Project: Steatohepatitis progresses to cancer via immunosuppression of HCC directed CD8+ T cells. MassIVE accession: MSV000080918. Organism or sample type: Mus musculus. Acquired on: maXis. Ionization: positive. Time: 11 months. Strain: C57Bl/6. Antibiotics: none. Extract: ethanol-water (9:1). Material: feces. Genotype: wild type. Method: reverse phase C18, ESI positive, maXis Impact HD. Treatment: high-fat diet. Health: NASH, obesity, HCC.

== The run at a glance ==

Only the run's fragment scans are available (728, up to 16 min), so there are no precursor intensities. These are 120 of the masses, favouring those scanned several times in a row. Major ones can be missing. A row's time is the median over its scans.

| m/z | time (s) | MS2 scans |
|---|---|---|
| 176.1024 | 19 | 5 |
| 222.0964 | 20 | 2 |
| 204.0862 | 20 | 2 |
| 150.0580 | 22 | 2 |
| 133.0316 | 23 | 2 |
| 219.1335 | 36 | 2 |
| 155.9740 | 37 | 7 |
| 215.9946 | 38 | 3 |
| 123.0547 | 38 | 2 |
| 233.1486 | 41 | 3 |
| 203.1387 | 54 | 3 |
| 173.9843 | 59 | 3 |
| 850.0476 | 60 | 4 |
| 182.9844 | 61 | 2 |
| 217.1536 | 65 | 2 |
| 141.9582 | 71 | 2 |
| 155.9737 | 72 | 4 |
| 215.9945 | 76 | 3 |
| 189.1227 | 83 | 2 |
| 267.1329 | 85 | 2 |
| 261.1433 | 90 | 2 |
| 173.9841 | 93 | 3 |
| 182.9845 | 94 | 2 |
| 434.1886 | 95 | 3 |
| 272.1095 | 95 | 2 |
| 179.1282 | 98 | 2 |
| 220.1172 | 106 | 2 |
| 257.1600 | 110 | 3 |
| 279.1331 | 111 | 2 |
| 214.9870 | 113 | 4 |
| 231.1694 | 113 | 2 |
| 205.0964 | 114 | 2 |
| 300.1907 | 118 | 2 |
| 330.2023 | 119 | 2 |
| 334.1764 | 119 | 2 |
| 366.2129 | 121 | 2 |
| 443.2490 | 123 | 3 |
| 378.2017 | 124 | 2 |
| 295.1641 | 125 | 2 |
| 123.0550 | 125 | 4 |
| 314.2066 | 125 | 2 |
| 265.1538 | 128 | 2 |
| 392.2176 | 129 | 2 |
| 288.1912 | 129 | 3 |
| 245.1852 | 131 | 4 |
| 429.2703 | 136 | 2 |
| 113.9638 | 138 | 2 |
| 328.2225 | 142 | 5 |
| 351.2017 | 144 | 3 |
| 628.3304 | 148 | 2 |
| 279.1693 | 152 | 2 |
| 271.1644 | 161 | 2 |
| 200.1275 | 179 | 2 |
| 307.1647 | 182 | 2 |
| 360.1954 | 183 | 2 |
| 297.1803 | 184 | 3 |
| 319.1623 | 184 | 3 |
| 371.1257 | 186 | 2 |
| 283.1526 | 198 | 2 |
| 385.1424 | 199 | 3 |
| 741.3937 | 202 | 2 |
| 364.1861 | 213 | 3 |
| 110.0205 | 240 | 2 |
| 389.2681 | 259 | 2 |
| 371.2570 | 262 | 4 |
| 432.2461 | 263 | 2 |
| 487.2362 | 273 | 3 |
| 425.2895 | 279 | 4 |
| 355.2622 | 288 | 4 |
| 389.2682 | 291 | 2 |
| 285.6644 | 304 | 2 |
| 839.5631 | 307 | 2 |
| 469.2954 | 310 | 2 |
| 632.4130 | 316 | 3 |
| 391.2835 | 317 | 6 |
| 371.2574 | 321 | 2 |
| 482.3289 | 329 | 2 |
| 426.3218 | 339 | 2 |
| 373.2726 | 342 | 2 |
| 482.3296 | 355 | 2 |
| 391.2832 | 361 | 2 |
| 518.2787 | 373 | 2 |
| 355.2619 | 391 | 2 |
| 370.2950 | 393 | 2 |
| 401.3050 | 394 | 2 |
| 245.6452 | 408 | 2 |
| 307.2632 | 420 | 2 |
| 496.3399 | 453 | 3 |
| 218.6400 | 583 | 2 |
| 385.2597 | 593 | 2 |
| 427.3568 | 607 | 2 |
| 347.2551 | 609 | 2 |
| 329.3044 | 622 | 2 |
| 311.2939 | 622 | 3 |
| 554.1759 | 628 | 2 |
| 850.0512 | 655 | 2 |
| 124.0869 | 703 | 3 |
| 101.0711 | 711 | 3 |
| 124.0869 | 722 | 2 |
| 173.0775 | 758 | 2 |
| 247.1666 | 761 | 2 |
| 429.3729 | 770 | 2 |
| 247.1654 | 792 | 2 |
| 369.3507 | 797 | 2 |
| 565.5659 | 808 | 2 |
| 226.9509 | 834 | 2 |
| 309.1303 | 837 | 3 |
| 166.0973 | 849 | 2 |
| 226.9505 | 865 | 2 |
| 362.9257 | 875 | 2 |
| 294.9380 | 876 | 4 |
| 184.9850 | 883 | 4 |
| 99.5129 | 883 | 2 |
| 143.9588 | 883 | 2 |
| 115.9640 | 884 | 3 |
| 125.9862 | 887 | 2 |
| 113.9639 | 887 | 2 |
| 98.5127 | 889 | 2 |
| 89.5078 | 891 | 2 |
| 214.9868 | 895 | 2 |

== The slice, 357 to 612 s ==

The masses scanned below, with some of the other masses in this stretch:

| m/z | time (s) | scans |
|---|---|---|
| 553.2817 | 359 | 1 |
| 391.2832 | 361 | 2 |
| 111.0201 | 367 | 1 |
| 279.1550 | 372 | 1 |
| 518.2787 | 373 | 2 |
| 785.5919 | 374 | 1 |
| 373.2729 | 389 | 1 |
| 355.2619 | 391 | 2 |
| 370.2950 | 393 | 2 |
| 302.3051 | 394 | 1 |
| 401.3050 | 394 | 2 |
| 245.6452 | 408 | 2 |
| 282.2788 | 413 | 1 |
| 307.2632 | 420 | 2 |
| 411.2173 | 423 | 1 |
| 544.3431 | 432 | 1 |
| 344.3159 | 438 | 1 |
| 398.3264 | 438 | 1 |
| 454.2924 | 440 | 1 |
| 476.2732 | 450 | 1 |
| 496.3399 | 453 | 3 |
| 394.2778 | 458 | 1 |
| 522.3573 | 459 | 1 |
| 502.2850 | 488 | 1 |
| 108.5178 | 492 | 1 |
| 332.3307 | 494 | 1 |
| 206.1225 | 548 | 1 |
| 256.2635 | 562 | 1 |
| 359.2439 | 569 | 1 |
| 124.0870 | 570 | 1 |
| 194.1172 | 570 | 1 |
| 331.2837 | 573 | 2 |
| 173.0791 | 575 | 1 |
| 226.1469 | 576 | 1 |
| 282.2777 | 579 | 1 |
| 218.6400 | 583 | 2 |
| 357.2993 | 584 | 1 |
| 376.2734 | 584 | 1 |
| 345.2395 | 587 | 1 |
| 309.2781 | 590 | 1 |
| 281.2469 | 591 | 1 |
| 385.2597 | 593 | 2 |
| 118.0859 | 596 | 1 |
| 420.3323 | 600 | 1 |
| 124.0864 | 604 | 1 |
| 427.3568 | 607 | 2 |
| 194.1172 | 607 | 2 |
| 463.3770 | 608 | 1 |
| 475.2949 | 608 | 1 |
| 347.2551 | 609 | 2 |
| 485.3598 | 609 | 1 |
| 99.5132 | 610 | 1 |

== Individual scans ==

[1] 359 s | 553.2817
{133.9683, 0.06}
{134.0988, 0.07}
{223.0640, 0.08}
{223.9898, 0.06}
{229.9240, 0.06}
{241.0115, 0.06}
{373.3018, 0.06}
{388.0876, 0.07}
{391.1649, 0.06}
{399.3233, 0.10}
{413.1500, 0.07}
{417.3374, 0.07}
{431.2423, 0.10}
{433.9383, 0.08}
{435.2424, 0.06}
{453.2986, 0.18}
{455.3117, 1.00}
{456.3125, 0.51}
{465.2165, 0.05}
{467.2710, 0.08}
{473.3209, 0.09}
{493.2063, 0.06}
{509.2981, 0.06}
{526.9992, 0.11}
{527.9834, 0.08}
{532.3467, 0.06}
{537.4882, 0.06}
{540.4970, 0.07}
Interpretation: Tentative composition C27H46NaO8S+. Confidence 0.61.
Assigned peaks:
- 223.0640: C8H15O5S+
- 399.3233: C25H44NaO2+
- 435.2424: C21H39O7S+
- 455.3117: C27H44NaO4+ (H2O4S lost)
- 473.3209: C27H46NaO5+ (SO3 lost)

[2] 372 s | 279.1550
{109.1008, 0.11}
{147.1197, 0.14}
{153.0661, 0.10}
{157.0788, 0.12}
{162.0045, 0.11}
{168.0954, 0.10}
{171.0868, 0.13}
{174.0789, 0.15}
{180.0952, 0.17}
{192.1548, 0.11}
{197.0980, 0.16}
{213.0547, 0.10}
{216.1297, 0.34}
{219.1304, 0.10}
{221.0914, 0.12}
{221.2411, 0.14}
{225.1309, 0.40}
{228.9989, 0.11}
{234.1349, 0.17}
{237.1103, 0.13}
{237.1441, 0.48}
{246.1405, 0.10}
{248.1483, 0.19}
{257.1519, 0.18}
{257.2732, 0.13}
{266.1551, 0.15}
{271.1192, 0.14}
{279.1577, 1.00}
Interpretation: Tentative composition C14H24NaO4+. This scan alone may not settle the call. Some main peaks are unassigned, so the spectrum may be mixed.

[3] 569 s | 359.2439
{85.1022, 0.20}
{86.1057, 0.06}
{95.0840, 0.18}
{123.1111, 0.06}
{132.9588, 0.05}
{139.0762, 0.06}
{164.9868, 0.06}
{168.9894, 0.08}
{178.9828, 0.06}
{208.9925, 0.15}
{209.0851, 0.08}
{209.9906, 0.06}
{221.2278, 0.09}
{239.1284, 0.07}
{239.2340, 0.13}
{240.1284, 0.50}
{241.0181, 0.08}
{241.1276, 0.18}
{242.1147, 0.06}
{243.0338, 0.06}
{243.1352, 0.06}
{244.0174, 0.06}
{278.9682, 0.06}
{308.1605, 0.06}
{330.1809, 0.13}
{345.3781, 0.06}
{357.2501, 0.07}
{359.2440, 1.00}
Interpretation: Low-mass fragments fit 139.0762 C8H11O2+.

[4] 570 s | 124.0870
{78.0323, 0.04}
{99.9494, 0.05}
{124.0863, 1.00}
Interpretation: Tentative composition C6H10N3+. This scan alone may not settle the call.

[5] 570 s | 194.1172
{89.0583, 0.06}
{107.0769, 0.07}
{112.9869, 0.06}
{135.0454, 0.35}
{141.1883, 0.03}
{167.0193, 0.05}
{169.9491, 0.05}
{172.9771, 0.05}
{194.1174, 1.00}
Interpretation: Tentative composition C11H16NO2+.

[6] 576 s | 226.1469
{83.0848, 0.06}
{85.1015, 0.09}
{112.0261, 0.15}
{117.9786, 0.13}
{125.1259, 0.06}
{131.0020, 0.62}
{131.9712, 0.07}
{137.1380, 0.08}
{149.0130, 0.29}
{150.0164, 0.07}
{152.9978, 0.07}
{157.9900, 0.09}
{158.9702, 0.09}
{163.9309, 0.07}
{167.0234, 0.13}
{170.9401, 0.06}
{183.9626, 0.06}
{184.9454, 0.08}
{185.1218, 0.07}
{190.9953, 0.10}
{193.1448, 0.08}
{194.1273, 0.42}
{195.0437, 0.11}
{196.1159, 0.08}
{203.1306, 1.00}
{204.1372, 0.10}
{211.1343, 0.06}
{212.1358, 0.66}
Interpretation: Unknown.

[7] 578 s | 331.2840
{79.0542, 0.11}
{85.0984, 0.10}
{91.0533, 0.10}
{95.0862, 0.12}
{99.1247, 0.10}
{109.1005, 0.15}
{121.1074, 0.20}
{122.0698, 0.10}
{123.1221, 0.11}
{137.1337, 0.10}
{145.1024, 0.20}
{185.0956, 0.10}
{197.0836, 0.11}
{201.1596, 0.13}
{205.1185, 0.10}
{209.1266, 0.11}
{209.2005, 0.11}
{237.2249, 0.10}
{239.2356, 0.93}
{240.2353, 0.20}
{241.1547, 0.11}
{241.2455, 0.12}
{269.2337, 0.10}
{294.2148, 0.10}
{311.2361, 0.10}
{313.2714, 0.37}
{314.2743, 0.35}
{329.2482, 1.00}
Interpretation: The ion is C19H39O4+. Some main peaks are unassigned, so the spectrum may be mixed.

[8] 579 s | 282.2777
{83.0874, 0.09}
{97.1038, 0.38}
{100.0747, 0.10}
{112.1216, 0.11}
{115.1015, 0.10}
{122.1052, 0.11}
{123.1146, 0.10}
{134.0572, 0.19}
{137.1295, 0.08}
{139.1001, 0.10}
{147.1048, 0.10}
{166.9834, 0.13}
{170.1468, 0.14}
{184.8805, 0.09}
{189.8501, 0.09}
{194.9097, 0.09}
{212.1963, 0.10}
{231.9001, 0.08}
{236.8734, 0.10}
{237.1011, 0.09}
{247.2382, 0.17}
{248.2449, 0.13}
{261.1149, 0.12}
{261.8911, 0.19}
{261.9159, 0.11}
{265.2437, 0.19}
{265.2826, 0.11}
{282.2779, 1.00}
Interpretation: The ion is C18H36NO+. This scan alone may not settle the call. Some main peaks are unassigned, so the spectrum may be mixed.

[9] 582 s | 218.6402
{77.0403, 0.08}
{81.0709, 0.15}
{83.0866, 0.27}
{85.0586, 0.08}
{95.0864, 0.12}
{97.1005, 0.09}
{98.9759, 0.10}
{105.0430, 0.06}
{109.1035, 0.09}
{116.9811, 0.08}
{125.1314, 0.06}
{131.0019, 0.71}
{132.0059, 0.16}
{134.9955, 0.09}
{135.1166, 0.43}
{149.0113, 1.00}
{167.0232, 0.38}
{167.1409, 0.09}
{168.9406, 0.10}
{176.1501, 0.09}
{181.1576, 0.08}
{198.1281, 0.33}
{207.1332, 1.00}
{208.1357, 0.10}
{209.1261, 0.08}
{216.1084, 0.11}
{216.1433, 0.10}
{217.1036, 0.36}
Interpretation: Not annotated.

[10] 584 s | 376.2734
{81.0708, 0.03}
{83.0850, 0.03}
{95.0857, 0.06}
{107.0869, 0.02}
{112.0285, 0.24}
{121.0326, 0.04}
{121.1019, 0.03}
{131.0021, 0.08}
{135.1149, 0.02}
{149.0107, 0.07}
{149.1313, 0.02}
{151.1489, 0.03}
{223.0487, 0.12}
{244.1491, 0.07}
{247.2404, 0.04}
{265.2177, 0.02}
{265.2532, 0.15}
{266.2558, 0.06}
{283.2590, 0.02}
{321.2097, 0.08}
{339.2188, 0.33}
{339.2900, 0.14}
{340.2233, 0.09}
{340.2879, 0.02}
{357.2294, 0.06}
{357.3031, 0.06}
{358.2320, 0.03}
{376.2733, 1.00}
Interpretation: Low-mass fragments fit 151.1489 C11H19+, 121.1019 C9H13+, 95.0857 C7H11+, 83.0850 C6H11+, 81.0708 C6H9+.

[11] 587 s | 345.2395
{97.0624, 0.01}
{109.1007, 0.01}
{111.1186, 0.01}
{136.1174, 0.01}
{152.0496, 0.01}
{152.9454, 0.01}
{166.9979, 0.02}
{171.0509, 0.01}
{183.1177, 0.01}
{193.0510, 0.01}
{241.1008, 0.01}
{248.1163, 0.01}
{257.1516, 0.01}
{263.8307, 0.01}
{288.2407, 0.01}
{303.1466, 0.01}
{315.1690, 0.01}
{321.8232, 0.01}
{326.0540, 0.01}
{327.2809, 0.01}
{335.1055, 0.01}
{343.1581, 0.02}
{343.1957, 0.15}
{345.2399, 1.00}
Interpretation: Tentative composition C22H33O3+. This scan alone may not settle the call.

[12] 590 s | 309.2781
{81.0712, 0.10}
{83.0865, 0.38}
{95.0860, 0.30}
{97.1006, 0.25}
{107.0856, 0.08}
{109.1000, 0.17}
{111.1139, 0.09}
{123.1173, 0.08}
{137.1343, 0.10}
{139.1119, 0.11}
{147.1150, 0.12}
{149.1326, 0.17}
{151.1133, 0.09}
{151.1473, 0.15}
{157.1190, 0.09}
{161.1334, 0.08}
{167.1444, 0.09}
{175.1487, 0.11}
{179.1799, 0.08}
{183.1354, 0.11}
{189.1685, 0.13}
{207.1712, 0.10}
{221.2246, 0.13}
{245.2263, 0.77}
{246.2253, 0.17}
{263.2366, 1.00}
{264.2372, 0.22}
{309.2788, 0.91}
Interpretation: Tentatively the lipid FA 18:2 ethyl ester (C20H36O2, [M+H]+). This scan alone may not settle the call. Confidence 0.68.
Assigned peaks:
- 95.0860: C7H11+
- 97.1006: C7H13+
- 107.0856: C8H11+
- 123.1173: C9H15+
- 139.1119: C9H15O+
- 149.1326: C11H17+
- 151.1473: C11H19+
- 179.1799: C13H23+
- 245.2263: C18H29+
- 263.2366: C18H31O+ (C2H6O lost)
- 309.2788: C20H37O2+ precursor

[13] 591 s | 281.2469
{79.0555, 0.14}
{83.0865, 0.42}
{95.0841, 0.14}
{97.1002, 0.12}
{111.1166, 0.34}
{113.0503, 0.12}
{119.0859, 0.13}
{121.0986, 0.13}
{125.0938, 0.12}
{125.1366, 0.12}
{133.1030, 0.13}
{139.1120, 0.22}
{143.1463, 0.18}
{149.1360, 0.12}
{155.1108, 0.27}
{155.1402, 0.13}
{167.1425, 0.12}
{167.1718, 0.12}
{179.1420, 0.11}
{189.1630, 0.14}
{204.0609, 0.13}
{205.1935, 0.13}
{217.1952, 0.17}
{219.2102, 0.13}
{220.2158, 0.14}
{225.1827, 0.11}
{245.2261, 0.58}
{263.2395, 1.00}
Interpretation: The ion is C18H33O2+.

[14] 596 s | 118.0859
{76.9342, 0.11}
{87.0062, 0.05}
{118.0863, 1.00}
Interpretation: Tentative composition C5H12NO2+. This scan alone may not settle the call.

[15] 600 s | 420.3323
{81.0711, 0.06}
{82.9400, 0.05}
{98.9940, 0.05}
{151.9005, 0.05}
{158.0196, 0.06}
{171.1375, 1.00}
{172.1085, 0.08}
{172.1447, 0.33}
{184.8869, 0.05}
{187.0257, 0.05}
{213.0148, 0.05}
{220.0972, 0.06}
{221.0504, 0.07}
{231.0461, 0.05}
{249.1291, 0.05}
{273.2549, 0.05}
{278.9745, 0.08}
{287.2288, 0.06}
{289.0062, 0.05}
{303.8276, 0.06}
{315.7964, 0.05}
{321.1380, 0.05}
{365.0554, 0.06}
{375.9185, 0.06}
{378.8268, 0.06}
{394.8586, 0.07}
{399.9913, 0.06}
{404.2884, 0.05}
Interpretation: [M+NH4]+ of C22H42O6; probably Triethylene glycol bis(2-ethylhexanoate), CCCCC(CC)C(=O)OCCOCCOCCOC(=O)C(CC)CCCC or a near isomer. This scan alone may not settle the call. Confidence 0.70.
Assigned peaks:
- 171.1375: C10H19O2+
Possible structures for C22H42O6 [M+NH4]+ (probability):
- Triethylene glycol bis(2-ethylhexanoate), CCCCC(CC)C(=O)OCCOCCOCCOC(=O)C(CC)CCCC: 33%
- something else: 67%

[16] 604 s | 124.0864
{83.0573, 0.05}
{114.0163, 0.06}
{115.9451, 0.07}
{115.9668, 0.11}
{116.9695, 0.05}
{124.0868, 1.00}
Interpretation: The ion is C6H10N3+. This scan alone may not settle the call.

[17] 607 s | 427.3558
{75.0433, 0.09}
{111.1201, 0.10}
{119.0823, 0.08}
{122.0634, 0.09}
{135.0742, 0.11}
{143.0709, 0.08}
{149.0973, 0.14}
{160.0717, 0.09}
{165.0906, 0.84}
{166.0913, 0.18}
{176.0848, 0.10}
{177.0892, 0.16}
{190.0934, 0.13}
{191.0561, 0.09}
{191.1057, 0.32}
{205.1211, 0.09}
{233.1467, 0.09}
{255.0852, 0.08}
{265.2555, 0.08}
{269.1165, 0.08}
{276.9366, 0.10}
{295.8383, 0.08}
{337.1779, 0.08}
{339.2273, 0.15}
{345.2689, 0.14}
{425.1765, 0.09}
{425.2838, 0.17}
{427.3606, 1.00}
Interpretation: Formula candidates: C29H47O2+, score 0.21. Low-mass fragments fit 143.0709 C7H11O3+, 75.0433 C3H7O2+.

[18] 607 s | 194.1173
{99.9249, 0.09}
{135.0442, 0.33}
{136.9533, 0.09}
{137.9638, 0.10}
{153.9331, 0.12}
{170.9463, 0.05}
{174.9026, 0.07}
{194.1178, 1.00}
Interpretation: Tentative composition C11H16NO2+.

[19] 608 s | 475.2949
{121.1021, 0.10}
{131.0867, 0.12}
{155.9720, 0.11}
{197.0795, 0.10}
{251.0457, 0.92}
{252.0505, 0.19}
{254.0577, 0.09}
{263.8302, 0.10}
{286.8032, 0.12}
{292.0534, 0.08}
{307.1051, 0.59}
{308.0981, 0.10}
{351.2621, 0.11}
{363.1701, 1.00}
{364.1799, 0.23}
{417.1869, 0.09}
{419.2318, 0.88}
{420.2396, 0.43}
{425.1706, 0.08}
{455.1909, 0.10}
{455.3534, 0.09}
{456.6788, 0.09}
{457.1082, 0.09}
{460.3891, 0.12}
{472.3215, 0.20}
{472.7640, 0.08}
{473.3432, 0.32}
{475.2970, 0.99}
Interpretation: Tentative composition C28H44O4P+. This scan alone may not settle the call. Confidence 0.88.
Assigned peaks:
- 121.1021: C9H13+
- 251.0457: C12H12O4P+
- 363.1701: C20H28O4P+
- 364.1799: C20H29O4P+•
- 419.2318: C24H36O4P+ (C4H8 lost)
- 420.2396: C24H37O4P+•
- 475.2970: C28H44O4P+ precursor
Possible structures for C28H43O4P [M+H]+ (probability):
- CC(C)(C)CC(C)(C)c1ccc(OP(=O)(O)Oc2ccc(C(C)(C)CC(C)(C)C)cc2)cc1: 18%
- bis(2,4-ditert-butylphenyl) hydrogen phosphate, CC(C)(C)c1ccc(OP(=O)(O)Oc2ccc(C(C)(C)C)cc2C(C)(C)C)c(C(C)(C)C)c1: 6%
- 2-hexyldecyl diphenyl phosphate, CCCCCCCCC(CCCCCC)COP(=O)(Oc1ccccc1)Oc1ccccc1: 5%
- bis(4-octylphenyl) hydrogen phosphate, CCCCCCCCc1ccc(OP(=O)(O)Oc2ccc(CCCCCCCC)cc2)cc1: 4%
- something else: 67%

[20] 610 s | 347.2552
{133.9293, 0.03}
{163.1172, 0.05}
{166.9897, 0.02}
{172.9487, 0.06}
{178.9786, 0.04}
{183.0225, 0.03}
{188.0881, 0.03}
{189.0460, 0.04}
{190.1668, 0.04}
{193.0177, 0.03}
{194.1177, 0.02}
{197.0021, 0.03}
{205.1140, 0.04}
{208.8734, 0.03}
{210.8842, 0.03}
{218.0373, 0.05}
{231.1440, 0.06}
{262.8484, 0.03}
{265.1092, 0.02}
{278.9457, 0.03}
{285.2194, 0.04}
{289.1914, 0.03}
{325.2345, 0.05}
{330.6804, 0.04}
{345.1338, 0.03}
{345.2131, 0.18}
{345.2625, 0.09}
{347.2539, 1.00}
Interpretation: Tentative composition C20H36NaO3+. This scan alone may not settle the call.

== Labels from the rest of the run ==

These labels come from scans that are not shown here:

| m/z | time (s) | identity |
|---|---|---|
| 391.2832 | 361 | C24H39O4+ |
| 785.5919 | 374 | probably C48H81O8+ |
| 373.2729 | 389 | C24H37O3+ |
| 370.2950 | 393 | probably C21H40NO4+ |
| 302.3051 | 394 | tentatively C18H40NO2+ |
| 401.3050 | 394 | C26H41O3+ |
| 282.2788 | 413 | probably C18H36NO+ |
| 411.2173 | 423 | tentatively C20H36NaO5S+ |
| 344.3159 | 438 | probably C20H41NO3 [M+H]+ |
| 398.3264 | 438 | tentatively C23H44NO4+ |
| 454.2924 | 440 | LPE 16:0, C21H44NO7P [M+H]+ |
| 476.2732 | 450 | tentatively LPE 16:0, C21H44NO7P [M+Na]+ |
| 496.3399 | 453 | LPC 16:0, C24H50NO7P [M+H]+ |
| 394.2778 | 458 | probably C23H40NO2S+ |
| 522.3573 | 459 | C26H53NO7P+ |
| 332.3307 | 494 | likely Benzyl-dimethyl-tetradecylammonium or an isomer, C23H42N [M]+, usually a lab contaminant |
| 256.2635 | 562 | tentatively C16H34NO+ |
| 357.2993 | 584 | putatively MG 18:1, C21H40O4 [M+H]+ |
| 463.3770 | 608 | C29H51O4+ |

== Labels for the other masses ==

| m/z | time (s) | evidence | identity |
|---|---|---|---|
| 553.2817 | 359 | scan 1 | tentatively C27H46NaO8S+ |
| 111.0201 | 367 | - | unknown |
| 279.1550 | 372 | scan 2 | tentatively C14H24NaO4+ (the spectrum may be mixed) |
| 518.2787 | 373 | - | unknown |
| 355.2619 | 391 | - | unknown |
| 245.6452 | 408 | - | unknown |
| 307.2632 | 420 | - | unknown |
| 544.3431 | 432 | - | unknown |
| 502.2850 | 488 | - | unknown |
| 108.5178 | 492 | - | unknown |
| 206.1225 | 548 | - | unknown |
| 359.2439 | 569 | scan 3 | unknown |
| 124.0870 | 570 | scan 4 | tentatively C6H10N3+ |
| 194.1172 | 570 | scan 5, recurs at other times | tentatively C11H16NO2+ (perhaps background, or a peak's tail) |
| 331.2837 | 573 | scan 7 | probably C19H39O4+ (the spectrum may be mixed) |
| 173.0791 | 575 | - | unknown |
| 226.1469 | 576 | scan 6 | unknown |
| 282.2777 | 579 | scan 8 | probably C18H36NO+ (the spectrum may be mixed) |
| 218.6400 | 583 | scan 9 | unknown |
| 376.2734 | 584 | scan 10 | unknown |
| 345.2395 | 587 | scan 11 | tentatively C22H33O3+ |
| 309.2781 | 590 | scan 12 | tentatively FA 18:2 ethyl ester, C20H36O2 [M+H]+ |
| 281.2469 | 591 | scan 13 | probably C18H33O2+ |
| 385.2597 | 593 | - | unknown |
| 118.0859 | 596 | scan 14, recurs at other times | tentatively C5H12NO2+ (perhaps background, or a peak's tail) |
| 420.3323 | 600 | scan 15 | likely Triethylene glycol bis(2-ethylhexanoate) or an isomer, C22H42O6 [M+NH4]+, usually a lab contaminant |
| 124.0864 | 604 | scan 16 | probably C6H10N3+ |
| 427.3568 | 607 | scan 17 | unknown |
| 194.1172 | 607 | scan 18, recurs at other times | tentatively C11H16NO2+ (perhaps background, or a peak's tail) |
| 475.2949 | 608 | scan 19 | tentatively C28H44O4P+ |
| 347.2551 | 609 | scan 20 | tentatively C20H36NaO3+ |
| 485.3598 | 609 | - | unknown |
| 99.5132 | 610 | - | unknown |